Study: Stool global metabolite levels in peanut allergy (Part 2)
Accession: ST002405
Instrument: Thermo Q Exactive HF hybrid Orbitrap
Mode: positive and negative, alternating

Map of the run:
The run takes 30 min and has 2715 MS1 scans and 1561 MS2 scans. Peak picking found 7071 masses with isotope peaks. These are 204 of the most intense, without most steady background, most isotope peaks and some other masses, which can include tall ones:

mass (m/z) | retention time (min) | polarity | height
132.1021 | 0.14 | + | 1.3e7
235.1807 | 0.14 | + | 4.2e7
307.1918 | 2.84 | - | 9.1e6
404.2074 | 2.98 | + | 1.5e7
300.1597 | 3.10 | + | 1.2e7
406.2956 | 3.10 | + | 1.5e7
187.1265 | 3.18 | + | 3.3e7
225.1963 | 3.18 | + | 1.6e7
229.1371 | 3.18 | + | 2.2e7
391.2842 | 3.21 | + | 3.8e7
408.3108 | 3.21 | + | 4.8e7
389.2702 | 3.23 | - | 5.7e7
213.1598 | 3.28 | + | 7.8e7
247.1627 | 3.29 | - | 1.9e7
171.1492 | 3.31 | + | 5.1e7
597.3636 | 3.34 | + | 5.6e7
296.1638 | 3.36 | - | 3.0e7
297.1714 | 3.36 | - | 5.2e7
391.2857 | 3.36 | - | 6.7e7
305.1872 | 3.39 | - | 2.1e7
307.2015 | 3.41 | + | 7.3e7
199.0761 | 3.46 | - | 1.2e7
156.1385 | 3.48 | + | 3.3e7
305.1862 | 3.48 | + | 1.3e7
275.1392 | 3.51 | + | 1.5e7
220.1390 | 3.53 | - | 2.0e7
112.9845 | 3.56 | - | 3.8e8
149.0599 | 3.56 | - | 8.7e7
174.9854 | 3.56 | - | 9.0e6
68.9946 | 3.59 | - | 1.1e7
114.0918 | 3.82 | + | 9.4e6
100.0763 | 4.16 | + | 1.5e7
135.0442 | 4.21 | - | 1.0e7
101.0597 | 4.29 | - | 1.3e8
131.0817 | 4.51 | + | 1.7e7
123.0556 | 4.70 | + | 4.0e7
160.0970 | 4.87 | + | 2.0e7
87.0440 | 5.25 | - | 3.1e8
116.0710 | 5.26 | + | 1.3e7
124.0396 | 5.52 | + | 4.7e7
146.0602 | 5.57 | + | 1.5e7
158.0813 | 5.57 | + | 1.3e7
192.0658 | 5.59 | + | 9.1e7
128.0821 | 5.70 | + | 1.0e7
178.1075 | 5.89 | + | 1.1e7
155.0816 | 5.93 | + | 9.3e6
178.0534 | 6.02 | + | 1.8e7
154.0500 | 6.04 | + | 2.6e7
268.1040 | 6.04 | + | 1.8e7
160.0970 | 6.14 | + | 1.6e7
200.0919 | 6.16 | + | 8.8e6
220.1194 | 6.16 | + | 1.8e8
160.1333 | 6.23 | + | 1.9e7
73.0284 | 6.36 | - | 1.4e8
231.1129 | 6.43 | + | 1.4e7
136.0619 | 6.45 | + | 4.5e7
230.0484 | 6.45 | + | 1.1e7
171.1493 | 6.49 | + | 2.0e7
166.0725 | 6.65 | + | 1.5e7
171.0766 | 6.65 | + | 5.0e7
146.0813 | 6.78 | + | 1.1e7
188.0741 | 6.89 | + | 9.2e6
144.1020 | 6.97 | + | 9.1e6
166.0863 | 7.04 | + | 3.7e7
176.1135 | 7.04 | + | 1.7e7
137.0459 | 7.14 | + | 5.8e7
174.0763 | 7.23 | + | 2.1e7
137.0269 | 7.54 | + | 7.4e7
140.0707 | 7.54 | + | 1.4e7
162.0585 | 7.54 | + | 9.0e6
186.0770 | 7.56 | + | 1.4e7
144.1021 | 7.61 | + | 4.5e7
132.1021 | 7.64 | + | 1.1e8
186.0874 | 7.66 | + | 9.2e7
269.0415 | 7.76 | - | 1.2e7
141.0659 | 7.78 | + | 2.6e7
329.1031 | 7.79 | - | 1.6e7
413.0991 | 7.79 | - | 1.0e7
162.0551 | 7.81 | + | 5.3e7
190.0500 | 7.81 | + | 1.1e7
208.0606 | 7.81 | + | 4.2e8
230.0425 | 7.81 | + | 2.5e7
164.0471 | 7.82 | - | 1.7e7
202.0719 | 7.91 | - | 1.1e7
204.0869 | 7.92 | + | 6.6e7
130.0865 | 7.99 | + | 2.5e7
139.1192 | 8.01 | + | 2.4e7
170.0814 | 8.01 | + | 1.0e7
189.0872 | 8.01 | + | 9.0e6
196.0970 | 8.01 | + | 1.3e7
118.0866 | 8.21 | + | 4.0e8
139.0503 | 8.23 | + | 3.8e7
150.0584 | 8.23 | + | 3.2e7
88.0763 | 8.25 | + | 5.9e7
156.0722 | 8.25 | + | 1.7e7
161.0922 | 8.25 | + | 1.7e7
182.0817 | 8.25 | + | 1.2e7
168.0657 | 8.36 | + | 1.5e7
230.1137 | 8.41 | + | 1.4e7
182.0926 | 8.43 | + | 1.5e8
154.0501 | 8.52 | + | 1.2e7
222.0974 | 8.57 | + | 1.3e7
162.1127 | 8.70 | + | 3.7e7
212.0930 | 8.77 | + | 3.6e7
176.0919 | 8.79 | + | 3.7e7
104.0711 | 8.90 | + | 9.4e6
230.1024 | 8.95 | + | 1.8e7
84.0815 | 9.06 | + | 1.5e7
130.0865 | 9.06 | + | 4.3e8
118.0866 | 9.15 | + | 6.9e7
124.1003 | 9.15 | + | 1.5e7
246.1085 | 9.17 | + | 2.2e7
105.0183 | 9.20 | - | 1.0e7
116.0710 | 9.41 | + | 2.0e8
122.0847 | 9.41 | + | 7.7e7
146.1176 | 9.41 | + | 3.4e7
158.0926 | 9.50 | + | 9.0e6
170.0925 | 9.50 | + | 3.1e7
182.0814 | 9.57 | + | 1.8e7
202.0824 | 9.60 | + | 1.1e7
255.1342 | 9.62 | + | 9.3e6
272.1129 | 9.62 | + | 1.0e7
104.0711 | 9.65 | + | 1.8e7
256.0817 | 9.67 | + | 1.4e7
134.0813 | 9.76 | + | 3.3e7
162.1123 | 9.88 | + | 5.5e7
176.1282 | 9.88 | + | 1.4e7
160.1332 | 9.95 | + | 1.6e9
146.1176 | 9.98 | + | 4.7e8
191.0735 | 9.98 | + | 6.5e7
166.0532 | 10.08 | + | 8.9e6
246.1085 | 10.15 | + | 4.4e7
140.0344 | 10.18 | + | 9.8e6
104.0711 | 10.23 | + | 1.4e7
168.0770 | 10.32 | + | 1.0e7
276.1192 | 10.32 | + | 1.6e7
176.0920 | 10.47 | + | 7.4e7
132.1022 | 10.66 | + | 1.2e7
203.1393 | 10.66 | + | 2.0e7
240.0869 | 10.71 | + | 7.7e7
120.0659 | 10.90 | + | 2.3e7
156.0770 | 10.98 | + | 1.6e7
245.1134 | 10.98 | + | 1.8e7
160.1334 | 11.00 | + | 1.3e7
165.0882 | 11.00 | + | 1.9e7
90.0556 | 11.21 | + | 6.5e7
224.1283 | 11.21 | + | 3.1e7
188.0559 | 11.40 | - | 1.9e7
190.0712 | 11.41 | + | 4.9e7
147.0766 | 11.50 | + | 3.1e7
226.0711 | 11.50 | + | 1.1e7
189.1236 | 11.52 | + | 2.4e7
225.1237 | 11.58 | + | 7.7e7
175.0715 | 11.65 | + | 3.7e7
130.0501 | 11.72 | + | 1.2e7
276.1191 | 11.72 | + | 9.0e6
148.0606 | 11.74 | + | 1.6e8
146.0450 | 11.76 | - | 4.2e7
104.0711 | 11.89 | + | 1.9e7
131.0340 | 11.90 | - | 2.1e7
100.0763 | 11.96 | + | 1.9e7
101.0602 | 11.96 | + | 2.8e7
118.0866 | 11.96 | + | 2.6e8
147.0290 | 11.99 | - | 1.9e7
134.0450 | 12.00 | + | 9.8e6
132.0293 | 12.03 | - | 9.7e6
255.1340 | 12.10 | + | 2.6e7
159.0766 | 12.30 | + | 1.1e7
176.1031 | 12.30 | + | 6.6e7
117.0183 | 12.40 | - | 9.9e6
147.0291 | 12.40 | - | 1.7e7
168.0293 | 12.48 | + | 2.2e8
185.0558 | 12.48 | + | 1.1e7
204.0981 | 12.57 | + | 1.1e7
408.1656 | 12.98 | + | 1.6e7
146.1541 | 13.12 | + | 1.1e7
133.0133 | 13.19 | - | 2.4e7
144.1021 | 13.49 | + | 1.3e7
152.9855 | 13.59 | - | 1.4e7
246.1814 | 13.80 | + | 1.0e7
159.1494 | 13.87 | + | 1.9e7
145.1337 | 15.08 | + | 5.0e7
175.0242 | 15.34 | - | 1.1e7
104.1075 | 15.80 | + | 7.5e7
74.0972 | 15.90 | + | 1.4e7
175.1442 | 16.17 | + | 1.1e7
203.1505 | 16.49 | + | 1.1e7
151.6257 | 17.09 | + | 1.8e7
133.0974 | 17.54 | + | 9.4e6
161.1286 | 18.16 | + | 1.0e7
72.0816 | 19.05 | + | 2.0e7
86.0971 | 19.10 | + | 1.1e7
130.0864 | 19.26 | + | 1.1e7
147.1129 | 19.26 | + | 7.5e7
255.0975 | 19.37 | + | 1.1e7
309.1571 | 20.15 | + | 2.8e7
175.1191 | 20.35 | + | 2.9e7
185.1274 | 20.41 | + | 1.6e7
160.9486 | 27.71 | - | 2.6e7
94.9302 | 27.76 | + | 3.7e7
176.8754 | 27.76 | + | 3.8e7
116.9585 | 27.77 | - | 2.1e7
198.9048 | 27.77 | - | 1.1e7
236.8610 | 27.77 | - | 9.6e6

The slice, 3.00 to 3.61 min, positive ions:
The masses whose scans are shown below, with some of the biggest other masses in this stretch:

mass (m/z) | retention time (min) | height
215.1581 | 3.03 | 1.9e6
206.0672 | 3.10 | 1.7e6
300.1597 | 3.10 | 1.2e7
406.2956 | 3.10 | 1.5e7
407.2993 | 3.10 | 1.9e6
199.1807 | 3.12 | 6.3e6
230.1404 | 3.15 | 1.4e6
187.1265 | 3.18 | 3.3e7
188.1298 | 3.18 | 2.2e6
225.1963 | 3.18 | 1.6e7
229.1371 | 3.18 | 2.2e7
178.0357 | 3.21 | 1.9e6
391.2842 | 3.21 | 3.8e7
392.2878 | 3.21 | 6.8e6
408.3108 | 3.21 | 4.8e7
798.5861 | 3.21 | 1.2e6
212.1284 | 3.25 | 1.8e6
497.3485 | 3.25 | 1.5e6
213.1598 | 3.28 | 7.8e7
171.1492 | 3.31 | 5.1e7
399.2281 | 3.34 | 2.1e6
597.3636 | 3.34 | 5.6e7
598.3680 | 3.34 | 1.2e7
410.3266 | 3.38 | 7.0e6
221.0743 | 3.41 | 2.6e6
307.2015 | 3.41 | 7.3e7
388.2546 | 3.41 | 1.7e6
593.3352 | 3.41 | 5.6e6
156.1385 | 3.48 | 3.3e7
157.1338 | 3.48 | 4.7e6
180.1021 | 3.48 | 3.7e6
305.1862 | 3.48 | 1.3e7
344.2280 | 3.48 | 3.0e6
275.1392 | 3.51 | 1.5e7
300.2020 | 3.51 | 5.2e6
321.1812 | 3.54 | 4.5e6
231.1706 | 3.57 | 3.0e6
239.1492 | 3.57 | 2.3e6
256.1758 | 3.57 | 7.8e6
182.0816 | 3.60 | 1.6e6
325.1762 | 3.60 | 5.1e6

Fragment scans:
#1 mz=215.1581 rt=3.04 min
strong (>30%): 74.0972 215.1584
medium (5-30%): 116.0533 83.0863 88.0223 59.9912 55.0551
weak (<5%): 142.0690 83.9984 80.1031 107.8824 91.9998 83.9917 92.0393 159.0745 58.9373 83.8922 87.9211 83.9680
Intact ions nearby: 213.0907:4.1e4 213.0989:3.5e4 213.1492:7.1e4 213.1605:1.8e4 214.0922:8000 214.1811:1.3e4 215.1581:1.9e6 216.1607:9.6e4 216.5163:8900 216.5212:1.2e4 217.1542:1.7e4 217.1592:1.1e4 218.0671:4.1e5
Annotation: [M+H]+ of C11H22N2S, probably 3-cyclohexyl-1,1-diethylthiourea, CCN(CC)C(=S)NC1CCCCC1. (p = 0.77). Likely class: Thioureas.
Possible structures for C11H22N2S [M+H]+ (probability): 3-cyclohexyl-1,1-diethylthiourea, CCN(CC)C(=S)NC1CCCCC1, p=0.77; other, p=0.23
Assigned peaks: 55.0551 = C4H7+; 59.9912 = CH2NS+; 74.0972 = C4H12N+ (piece *N(CC)CC); 83.0863 = C6H11+ (piece *C1CCCCC1); 88.0223 = C3H6NS+; 116.0533 = C5H10NS+ (piece *C(=S)N(CC)CC); 142.0690 = C7H12NS+ (piece *C(=S)NC1CCCCC1); 215.1584 = precursor

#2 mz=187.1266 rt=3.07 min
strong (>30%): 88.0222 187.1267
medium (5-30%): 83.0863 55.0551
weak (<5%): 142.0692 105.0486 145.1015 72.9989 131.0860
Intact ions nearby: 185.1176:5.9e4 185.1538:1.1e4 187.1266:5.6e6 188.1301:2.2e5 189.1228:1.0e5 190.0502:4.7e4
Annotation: [M+H]+ of C9H18N2S, probably 3-cyclohexyl-1,1-dimethylthiourea, CN(C)C(=S)NC1CCCCC1. (p = 0.77).
Possible structures for C9H18N2S [M+H]+ (probability): 3-cyclohexyl-1,1-dimethylthiourea, CN(C)C(=S)NC1CCCCC1, p=0.77; other, p=0.23
Assigned peaks: 55.0551 = C4H7+; 83.0863 = C6H11+ (piece *C1CCCCC1); 88.0222 = C3H6NS+ (C6H13N lost); 142.0692 = C7H12NS+ (C2H7N lost); 187.1267 = precursor

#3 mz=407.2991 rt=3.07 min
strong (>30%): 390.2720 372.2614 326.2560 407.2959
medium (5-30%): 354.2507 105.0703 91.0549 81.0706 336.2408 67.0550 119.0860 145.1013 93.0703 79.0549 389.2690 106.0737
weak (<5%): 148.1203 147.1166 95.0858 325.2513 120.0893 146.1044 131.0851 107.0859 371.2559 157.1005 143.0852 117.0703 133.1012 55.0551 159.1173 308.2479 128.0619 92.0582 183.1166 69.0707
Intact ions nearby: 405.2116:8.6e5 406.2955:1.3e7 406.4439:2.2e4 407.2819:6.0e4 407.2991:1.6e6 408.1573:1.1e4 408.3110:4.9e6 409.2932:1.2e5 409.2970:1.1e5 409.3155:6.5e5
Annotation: Mass differences fit NH3 to 390.2720, H2O + NH3 to 372.2614. Low-mass fragments fit 145.1013 C11H13+, 119.0860 C9H11+, 105.0703 C8H9+, 93.0703 C7H9+, 91.0549 C7H7+, 81.0706 C6H9+, 79.0549 C6H7+, 67.0550 C5H7+. Formula: undetermined. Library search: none.

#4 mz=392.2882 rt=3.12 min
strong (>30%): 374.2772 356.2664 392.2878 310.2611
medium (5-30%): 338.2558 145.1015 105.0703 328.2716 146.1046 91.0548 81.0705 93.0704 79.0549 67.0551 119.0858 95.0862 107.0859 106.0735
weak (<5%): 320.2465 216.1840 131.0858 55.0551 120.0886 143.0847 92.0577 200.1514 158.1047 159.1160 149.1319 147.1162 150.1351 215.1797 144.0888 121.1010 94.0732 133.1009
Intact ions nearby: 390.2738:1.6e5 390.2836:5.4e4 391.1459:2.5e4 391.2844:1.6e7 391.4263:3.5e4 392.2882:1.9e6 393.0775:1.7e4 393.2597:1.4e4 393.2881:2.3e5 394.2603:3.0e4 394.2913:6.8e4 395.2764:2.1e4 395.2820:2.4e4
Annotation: The ion is C24H39O4+. The selected precursor is its M+1 isotope peak.

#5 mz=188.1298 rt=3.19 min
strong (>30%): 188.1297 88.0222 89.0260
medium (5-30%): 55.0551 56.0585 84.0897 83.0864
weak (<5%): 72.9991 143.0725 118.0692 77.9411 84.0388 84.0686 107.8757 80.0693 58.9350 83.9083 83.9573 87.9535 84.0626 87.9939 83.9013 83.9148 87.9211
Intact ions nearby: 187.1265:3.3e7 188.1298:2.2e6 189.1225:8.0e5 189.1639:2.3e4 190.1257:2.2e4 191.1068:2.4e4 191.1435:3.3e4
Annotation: [M+H]+ of C9H18N2S, probably 3-cyclohexyl-1,1-dimethylthiourea, CN(C)C(=S)NC1CCCCC1. The selected precursor is its M+1 isotope peak. (p = 0.73)

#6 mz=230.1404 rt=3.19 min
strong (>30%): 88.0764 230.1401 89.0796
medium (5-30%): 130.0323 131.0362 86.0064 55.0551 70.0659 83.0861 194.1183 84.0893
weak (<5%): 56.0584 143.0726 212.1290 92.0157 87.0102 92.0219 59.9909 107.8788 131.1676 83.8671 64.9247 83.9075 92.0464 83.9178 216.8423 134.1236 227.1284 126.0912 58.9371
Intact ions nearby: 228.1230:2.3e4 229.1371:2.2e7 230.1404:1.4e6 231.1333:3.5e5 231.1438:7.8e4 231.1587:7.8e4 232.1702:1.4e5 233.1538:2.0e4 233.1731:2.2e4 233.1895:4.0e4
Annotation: Tentatively N-cyclohexylmorpholine-4-carbothioamide, S=C(NC1CCCCC1)N1CCOCC1 (C11H20N2OS, [M+H]+). (p = 0.70) Likely class: Oxazinanes. The selected precursor is its M+1 isotope peak.

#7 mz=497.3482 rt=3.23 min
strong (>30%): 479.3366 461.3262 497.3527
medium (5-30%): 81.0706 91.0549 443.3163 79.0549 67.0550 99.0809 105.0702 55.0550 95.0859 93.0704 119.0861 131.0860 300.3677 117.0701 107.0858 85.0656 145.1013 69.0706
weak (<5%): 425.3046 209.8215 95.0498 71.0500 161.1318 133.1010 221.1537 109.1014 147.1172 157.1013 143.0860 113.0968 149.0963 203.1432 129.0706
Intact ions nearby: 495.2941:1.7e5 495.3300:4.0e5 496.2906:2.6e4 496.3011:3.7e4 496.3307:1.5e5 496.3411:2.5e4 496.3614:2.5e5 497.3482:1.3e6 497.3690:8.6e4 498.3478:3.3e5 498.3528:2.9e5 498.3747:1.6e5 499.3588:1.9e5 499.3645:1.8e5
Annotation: Best formula C28H48O7 as [M+H]+; not identified further.
Assigned peaks: 55.0550 = C4H7+; 67.0550 = C5H7+; 69.0706 = C5H9+; 79.0549 = C6H7+; 81.0706 = C6H9+; 85.0656 = C5H9O+; 91.0549 = C7H7+; 93.0704 = C7H9+; 95.0498 = C6H7O+; 95.0859 = C7H11+; 99.0809 = C6H11O+; 105.0702 = C8H9+; 107.0858 = C8H11+; 117.0701 = C9H9+; 119.0861 = C9H11+; 131.0860 = C10H11+; 145.1013 = C11H13+; 425.3046 = C28H41O3+; 443.3163 = C28H43O4+ (3 H2O lost); 461.3262 = C28H45O5+ (2 H2O lost); 479.3366 = C28H47O6+ (H2O lost); 497.3527 = precursor

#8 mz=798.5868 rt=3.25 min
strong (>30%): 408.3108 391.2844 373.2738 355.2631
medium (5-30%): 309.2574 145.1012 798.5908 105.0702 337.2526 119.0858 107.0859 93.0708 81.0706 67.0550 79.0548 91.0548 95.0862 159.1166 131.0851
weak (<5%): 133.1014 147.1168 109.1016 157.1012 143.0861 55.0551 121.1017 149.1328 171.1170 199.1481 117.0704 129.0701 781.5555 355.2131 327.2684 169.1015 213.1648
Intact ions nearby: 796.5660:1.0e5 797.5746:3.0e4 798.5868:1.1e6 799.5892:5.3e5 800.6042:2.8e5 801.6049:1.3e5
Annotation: Likely 12-Ketolithocholic acid, CC(CCC(=O)O)C1CCC2C3CCC4CC(O)CCC4(C)C3CC(=O)C12C or a close isomer (C24H38O4, [2M+NH4]+). (p = 0.78). Likely class: Steroids and steroid derivatives. This ion alone may not settle the call.
Assigned peaks: 67.0550 = C5H7+; 79.0548 = C6H7+; 81.0706 = C6H9+; 91.0548 = C7H7+; 93.0708 = C7H9+; 95.0862 = C7H11+; 105.0702 = C8H9+; 107.0859 = C8H11+; 109.1016 = C8H13+; 119.0858 = C9H11+; 131.0851 = C10H11+; 133.1014 = C10H13+; 145.1012 = C11H13+; 147.1168 = C11H15+; 157.1012 = C12H13+; 159.1166 = C12H15+; 309.2574 = C23H33+; 337.2526 = C24H33O+; 355.2631 = C24H35O2+; 373.2738 = C24H37O3+; 391.2844 = C24H39O4+; 408.3108 = C24H42NO4+; 798.5908 = precursor

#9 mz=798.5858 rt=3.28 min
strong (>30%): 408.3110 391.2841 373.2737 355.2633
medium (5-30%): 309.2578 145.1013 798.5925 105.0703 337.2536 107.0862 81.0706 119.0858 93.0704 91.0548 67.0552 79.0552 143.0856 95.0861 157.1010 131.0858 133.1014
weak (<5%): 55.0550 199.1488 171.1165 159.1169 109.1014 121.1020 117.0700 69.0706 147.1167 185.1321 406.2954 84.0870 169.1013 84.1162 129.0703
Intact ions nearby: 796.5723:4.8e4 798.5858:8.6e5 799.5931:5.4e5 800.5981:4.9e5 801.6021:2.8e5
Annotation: Likely 12-Ketolithocholic acid, CC(CCC(=O)O)C1CCC2C3CCC4CC(O)CCC4(C)C3CC(=O)C12C or a close isomer (C24H38O4, [2M+NH4]+). (p = 0.78). Likely class: Steroids and steroid derivatives. This ion alone may not settle the call.
Assigned peaks: 55.0550 = C4H7+; 67.0552 = C5H7+; 79.0552 = C6H7+; 81.0706 = C6H9+; 91.0548 = C7H7+; 93.0704 = C7H9+; 95.0861 = C7H11+; 105.0703 = C8H9+; 107.0862 = C8H11+; 119.0858 = C9H11+; 131.0858 = C10H11+; 133.1014 = C10H13+; 143.0856 = C11H11+; 145.1013 = C11H13+; 157.1010 = C12H13+; 199.1488 = C15H19+; 309.2578 = C23H33+; 337.2536 = C24H33O+; 355.2633 = C24H35O2+; 373.2737 = C24H37O3+; 391.2841 = C24H39O4+; 408.3110 = C24H42NO4+; 798.5925 = precursor

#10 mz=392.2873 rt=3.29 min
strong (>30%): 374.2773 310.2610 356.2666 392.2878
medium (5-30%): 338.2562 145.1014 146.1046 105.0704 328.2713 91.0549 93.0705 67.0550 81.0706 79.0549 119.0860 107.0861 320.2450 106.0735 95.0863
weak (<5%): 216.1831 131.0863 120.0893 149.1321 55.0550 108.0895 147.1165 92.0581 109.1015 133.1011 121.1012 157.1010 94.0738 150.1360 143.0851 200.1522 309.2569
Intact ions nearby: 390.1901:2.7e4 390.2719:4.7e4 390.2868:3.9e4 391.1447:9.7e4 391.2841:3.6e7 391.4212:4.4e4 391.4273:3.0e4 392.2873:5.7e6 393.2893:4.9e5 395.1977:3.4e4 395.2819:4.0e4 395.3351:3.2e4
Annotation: The ion is C24H39O4+. The selected precursor is its M+1 isotope peak.

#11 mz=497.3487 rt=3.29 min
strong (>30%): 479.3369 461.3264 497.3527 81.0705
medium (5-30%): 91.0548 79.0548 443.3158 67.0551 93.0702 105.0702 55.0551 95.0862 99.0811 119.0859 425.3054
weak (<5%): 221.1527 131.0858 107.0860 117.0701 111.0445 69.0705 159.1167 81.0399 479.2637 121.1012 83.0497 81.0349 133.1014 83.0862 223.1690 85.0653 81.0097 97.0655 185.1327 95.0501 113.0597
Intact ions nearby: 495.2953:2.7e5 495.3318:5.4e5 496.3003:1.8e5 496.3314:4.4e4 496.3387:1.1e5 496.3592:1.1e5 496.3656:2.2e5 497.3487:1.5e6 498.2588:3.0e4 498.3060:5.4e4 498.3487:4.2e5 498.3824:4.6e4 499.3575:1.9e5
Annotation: Mass differences fit H2O to 479.3369, 2 H2O to 461.3264, 3 H2O to 443.3158. Candidate ion formulas, none certain: C28H49O7+, score 0.77; C29H45N4O3+, score 0.22. Top candidate: [M+H]+ of C28H48O7. Under C28H49O7+: peaks explained: 479.3369 C28H47O6+, 461.3264 C28H45O5+, 443.3158 C28H43O4+, 425.3054 C28H41O3+, 159.1167 C12H15+, 131.0858 C10H11+, 121.1012 C9H13+, 119.0859 C9H11+, 117.0701 C9H9+, 111.0445 C6H7O2+, 107.0860 C8H11+, 105.0702 C8H9+, 99.0811 C6H11O+, 95.0862 C7H11+, 93.0702 C7H9+, 91.0548 C7H7+, 81.0705 C6H9+, 79.0548 C6H7+, 69.0705 C5H9+, 67.0551 C5H7+, 55.0551 C4H7+. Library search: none. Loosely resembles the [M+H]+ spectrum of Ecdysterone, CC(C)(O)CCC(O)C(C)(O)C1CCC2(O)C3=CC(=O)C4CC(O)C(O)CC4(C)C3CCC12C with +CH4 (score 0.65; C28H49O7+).

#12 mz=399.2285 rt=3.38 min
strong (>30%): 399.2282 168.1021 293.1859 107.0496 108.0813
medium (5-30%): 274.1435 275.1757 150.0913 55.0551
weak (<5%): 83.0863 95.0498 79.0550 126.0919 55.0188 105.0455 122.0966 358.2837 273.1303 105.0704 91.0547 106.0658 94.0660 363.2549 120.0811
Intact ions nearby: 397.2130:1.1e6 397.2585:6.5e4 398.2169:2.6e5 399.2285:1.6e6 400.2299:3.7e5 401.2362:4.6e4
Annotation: Likely formula C23H30N2O4 ([M+H]+, ion C23H31N2O4+). (p = 0.83).
Assigned peaks: 55.0551 = C4H7+; 83.0863 = C6H11+; 95.0498 = C6H7O+; 107.0496 = C7H7O+; 108.0813 = C7H10N+; 150.0913 = C9H12NO+; 168.1021 = C9H14NO2+; 274.1435 = C16H20NO3+; 275.1757 = C16H23N2O2+; 293.1859 = C16H25N2O3+; 399.2282 = precursor

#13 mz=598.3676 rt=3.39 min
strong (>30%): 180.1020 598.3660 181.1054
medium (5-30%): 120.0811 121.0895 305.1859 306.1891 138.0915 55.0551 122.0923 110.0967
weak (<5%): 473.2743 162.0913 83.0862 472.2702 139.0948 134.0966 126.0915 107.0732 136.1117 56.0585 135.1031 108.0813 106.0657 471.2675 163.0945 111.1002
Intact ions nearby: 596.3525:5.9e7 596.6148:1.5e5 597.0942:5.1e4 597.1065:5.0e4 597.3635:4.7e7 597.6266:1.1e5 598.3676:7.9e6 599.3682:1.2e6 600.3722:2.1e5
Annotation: Low-mass fragments fit 120.0811 C8H10N+, 110.0967 C7H12N+, 55.0551 C4H7+. Possible markers: 120.0811 (phenylalanine immonium). Formula: undetermined. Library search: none.

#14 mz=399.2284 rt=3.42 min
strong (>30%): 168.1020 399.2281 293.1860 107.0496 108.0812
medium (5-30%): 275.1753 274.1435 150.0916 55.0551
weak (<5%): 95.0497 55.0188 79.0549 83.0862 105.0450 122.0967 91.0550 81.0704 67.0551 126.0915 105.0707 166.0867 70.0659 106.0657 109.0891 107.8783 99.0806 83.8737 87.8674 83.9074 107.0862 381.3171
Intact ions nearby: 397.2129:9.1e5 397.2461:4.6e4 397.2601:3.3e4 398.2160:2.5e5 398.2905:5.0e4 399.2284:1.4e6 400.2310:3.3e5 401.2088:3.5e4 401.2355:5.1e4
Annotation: Likely formula C23H30N2O4 ([M+H]+, ion C23H31N2O4+). (p = 0.83).
Assigned peaks: 55.0551 = C4H7+; 95.0497 = C6H7O+; 107.0496 = C7H7O+; 108.0812 = C7H10N+; 150.0916 = C9H12NO+; 168.1020 = C9H14NO2+; 274.1435 = C16H20NO3+; 275.1753 = C16H23N2O2+; 293.1860 = C16H25N2O3+; 399.2281 = precursor

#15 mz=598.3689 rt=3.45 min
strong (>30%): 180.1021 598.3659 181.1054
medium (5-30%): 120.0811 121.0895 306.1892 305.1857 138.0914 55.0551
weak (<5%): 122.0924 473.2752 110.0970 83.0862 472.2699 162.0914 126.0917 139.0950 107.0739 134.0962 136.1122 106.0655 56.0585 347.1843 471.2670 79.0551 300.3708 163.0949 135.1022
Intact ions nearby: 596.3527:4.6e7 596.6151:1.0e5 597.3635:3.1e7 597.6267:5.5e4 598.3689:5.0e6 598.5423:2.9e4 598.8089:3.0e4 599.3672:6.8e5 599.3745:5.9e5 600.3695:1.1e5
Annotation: Low-mass fragments fit 120.0811 C8H10N+, 55.0551 C4H7+. Possible markers: 120.0811 (phenylalanine immonium). Candidate ion formulas, none certain: C30H52N3O9+, score 0.10. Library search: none.

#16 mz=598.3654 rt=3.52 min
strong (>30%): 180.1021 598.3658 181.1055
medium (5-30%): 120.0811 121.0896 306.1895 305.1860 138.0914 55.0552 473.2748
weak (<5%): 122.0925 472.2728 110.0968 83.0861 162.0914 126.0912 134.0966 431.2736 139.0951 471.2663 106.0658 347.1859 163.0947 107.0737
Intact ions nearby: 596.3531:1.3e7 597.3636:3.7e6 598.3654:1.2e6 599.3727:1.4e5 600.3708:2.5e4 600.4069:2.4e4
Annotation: Low-mass fragments fit 120.0811 C8H10N+, 55.0552 C4H7+. Possible markers: 120.0811 (phenylalanine immonium). Formula: undetermined. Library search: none.

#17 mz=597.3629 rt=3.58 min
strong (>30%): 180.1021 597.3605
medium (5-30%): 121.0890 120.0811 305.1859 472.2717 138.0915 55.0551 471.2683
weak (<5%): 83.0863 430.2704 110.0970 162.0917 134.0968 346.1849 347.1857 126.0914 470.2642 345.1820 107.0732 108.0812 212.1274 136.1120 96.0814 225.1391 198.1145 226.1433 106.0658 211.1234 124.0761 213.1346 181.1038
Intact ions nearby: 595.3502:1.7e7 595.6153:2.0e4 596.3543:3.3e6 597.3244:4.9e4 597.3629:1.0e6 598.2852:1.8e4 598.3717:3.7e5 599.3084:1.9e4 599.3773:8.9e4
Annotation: Low-mass fragments fit 120.0811 C8H10N+, 55.0551 C4H7+. Possible markers: 120.0811 (phenylalanine immonium). Formula: undetermined. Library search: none.

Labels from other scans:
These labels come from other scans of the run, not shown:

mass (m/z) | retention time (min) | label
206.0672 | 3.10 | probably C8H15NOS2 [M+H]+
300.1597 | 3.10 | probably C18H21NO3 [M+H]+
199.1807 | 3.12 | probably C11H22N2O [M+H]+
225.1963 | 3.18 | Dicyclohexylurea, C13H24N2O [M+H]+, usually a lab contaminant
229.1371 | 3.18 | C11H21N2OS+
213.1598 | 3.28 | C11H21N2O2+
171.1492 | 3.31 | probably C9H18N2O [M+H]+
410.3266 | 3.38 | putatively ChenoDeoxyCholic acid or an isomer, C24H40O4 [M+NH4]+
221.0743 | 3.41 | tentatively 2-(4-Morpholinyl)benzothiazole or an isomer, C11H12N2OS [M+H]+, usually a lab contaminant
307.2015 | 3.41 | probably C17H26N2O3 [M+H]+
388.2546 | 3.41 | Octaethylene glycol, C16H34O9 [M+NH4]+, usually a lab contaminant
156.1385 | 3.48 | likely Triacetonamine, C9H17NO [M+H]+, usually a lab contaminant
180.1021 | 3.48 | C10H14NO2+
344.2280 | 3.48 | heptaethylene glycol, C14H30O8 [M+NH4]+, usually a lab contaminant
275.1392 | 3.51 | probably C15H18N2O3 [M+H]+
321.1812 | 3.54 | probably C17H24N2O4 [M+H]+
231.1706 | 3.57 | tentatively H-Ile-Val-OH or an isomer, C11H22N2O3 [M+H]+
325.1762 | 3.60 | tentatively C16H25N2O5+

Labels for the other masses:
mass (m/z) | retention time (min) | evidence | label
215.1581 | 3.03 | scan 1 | likely 3-cyclohexyl-1,1-diethylthiourea, C11H22N2S [M+H]+, usually a lab contaminant
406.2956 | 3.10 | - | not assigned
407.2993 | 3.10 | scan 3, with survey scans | probably an isotope peak of 406.2956
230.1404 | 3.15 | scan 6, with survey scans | probably an isotope peak of 229.1371
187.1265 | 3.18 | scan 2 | likely 3-cyclohexyl-1,1-dimethylthiourea, C9H18N2S [M+H]+
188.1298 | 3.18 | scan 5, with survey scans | probably an isotope peak of 187.1265
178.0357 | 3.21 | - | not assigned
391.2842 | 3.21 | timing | probably [M+H]+ of the molecule that gives 798.5861 (likely 12-Ketolithocholic acid or an isomer)
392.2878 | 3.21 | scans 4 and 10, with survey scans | probably an isotope peak of 391.2842
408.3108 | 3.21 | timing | probably [M+NH4]+ of the molecule that gives 798.5861 (likely 12-Ketolithocholic acid or an isomer)
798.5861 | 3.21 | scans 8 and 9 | likely 12-Ketolithocholic acid or an isomer, C24H38O4 [2M+NH4]+
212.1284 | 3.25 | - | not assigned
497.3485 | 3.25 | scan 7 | probably C28H48O7 [M+H]+
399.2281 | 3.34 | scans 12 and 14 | probably C23H30N2O4 [M+H]+
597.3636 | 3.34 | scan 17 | not assigned
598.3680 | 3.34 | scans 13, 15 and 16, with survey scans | probably an isotope peak of 597.3636
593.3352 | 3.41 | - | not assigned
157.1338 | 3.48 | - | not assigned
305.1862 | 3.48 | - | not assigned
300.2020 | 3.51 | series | probably a PEG-type polymer or detergent, one of a series 44.026 Da apart in neutral mass
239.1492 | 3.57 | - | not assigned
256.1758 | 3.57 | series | probably a PEG-type polymer or detergent, one of a series 44.026 Da apart in neutral mass
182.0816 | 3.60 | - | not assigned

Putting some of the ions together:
- At 3.21 min, 3 masses probably come from one molecule, likely 12-Ketolithocholic acid or an isomer (C24H38O4): 798.5861 [2M+NH4]+, 391.2842 [M+H]+ and 408.3108 [M+NH4]+.